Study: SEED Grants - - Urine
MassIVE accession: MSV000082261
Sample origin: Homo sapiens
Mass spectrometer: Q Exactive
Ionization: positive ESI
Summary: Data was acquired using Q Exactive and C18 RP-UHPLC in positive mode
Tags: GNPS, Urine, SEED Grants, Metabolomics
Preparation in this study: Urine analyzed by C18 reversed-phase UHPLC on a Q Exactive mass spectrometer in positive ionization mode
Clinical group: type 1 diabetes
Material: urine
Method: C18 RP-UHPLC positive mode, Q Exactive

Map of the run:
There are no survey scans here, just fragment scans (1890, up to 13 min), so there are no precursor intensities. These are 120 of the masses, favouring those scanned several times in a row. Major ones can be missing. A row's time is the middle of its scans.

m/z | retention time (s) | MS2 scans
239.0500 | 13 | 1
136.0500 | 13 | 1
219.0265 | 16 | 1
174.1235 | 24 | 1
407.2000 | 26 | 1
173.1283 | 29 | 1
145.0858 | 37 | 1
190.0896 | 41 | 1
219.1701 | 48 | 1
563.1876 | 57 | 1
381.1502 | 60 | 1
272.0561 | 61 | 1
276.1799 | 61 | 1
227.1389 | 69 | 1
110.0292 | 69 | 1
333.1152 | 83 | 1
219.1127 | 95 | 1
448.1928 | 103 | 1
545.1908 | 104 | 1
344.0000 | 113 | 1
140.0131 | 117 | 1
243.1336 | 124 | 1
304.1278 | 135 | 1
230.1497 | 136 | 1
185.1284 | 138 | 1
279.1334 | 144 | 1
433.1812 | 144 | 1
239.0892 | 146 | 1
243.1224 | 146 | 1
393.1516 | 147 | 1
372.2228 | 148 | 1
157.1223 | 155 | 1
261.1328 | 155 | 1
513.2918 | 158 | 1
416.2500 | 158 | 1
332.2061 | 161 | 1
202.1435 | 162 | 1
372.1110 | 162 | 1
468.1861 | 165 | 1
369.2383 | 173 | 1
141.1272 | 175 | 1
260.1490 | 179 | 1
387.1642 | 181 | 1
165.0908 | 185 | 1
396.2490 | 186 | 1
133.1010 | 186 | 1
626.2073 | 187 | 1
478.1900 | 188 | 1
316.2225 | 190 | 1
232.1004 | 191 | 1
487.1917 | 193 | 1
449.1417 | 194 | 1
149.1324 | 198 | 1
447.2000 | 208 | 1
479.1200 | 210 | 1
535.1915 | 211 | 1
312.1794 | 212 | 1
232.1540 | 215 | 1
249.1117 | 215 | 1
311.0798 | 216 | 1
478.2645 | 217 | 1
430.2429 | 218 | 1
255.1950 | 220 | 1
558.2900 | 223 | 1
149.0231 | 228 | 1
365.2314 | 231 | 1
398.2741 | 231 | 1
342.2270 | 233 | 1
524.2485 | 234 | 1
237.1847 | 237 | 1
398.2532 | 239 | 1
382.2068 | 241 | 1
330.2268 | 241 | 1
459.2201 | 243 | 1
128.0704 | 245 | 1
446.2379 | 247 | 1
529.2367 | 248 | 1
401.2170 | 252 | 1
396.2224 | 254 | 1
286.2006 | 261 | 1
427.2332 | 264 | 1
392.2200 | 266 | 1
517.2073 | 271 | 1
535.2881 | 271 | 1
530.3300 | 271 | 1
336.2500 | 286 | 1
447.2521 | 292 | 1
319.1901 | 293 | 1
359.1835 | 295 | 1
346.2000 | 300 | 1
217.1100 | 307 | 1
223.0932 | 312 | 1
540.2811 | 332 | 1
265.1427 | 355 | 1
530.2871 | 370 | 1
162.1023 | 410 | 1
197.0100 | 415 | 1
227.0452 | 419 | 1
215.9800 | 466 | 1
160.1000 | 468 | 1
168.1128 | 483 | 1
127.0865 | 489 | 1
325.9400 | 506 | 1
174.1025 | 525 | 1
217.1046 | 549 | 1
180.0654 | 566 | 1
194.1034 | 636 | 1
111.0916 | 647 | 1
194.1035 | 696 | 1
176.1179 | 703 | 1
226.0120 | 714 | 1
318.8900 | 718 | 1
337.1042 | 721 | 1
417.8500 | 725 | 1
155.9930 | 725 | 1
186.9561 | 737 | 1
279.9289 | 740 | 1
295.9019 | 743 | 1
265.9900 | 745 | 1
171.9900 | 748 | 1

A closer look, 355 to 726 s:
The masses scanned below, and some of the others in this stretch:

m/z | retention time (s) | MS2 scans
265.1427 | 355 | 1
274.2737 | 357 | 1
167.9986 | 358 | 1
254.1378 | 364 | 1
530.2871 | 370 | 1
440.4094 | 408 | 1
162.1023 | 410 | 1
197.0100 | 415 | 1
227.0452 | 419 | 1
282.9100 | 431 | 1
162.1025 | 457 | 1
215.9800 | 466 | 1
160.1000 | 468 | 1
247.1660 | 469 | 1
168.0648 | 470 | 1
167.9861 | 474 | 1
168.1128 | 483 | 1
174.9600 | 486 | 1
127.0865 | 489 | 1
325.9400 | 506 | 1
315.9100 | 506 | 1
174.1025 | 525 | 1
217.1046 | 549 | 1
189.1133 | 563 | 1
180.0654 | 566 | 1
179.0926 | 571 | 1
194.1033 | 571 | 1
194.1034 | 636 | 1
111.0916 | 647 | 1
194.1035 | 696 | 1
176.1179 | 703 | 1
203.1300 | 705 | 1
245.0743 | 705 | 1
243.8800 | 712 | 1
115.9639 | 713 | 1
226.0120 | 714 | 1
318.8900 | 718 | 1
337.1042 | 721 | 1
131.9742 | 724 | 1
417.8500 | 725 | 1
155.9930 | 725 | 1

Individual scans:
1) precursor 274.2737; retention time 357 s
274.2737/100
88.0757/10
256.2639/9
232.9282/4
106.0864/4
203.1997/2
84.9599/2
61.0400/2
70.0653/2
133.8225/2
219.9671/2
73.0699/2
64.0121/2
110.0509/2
The ion is C16H36NO2+.

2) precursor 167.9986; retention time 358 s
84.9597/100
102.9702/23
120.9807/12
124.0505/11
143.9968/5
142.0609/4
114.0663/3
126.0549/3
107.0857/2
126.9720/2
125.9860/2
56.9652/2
Likely inorganic or metal-containing ion.

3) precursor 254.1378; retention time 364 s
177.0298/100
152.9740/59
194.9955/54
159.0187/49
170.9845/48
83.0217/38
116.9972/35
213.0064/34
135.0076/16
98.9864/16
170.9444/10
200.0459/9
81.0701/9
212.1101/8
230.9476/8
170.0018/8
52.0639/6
Probably not a sample metabolite as such: calcium adduct ion, CaC7H24N3O4+.

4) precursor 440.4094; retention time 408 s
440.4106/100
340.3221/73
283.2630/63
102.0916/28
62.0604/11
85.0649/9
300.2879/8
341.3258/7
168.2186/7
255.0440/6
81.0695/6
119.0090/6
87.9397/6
Ion C27H54NO3+, likely [M+H]+ of C27H53NO3; structure open.
Possible structures for C27H53NO3 [M+H]+ (probability):
CCCCCCCCCCCCCCCC(=O)OCCN1C(C)(C)CC(O)CC1(C)C (in silico) (20%)
none of these (80%)

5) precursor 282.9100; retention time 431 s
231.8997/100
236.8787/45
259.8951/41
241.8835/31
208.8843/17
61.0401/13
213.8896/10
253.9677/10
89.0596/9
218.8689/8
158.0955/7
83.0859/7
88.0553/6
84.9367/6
Likely inorganic or metal-containing ion.

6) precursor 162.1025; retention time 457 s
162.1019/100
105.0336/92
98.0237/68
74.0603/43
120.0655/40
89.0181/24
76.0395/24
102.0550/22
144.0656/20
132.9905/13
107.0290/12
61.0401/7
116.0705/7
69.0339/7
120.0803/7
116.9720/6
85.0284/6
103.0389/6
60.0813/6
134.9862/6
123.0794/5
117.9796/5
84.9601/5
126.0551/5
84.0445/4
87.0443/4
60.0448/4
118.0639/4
Tentative composition C9H12N3+. The call may need more than this one scan. Some main peaks are unassigned, so the spectrum may be mixed.

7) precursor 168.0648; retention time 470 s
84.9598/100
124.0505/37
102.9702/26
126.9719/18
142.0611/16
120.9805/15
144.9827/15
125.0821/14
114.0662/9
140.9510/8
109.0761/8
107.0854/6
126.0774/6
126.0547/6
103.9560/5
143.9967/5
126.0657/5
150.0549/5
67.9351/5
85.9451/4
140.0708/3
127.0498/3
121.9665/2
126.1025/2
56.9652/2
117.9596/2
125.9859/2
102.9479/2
Probably not a sample metabolite as such: calcium adduct ion, CaC2H14N3O3+.

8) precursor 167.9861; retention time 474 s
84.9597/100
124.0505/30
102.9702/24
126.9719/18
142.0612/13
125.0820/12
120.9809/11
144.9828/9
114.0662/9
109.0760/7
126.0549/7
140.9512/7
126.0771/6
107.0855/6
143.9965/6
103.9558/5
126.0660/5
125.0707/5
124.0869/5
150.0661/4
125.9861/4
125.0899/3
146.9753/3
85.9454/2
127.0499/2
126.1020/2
Likely inorganic or metal-containing ion.

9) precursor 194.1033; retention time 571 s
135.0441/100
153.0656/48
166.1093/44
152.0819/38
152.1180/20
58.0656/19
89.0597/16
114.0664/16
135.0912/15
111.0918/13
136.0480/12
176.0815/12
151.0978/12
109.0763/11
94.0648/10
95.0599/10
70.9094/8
Tentative composition C8H12N5O+. The call may need more than this one scan.

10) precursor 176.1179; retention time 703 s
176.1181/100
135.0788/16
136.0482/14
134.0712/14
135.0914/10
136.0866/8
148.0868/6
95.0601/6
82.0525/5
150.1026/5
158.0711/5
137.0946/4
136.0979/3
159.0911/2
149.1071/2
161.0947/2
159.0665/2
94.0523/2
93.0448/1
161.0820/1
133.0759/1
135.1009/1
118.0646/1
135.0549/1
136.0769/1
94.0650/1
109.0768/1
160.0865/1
The ion is C10H14N3+.

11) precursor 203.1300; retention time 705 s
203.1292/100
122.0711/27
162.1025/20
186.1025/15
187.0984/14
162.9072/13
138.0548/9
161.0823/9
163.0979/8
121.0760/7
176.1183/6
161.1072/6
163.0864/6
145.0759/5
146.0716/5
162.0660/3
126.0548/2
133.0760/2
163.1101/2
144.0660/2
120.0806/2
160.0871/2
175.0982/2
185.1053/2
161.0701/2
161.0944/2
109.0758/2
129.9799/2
The ion is C11H15N4+.

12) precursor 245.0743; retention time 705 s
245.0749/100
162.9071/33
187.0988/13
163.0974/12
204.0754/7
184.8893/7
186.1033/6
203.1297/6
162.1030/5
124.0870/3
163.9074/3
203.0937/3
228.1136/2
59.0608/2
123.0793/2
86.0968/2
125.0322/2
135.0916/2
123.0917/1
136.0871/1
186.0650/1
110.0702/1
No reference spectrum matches. No confident formula. Small ions: 124.0870 C6H10N3+, 59.0608 C2H7N2+.

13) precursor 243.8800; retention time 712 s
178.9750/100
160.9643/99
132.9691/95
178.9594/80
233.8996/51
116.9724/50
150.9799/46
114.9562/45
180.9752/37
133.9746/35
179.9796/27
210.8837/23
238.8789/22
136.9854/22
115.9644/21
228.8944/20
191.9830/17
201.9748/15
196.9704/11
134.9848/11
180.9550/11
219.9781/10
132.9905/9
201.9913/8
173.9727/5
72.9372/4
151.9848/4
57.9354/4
Likely inorganic or metal-containing ion.

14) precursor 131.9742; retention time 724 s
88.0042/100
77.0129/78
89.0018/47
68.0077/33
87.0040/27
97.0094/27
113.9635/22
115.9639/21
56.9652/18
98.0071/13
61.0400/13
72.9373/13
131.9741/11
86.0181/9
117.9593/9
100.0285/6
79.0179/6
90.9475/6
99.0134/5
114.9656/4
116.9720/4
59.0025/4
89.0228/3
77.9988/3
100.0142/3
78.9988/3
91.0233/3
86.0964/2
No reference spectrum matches. No confident formula. Losses from the precursor: H2O to 113.9635.

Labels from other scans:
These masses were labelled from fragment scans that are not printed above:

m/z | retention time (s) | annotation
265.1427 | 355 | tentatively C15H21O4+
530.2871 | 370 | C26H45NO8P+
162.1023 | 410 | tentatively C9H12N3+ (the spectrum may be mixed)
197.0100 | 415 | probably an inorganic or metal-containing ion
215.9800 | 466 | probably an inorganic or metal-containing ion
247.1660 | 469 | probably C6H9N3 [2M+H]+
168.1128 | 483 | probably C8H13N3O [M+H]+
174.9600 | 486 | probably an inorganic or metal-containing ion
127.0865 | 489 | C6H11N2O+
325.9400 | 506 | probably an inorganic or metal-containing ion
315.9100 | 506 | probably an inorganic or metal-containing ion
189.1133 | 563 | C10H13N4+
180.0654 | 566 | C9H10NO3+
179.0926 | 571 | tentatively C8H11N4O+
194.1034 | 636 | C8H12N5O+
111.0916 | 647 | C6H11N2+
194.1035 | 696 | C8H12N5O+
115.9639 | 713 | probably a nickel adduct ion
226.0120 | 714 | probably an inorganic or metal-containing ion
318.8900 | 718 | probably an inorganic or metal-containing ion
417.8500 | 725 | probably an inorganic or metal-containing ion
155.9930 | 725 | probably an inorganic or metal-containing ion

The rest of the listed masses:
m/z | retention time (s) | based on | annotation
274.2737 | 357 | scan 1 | C16H36NO2+
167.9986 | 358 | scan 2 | probably an inorganic or metal-containing ion
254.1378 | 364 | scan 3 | probably a calcium adduct ion
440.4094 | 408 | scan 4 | probably C27H53NO3 [M+H]+
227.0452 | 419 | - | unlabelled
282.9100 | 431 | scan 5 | probably an inorganic or metal-containing ion
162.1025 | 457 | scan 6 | tentatively C9H12N3+ (the spectrum may be mixed)
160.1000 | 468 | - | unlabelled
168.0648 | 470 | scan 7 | probably a calcium adduct ion
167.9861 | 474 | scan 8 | probably an inorganic or metal-containing ion
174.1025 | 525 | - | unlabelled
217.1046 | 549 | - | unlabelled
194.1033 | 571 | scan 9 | tentatively C8H12N5O+
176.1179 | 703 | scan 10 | C10H14N3+
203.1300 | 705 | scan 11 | C11H15N4+
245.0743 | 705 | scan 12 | unlabelled
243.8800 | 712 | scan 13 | probably an inorganic or metal-containing ion
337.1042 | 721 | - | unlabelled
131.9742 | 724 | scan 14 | unlabelled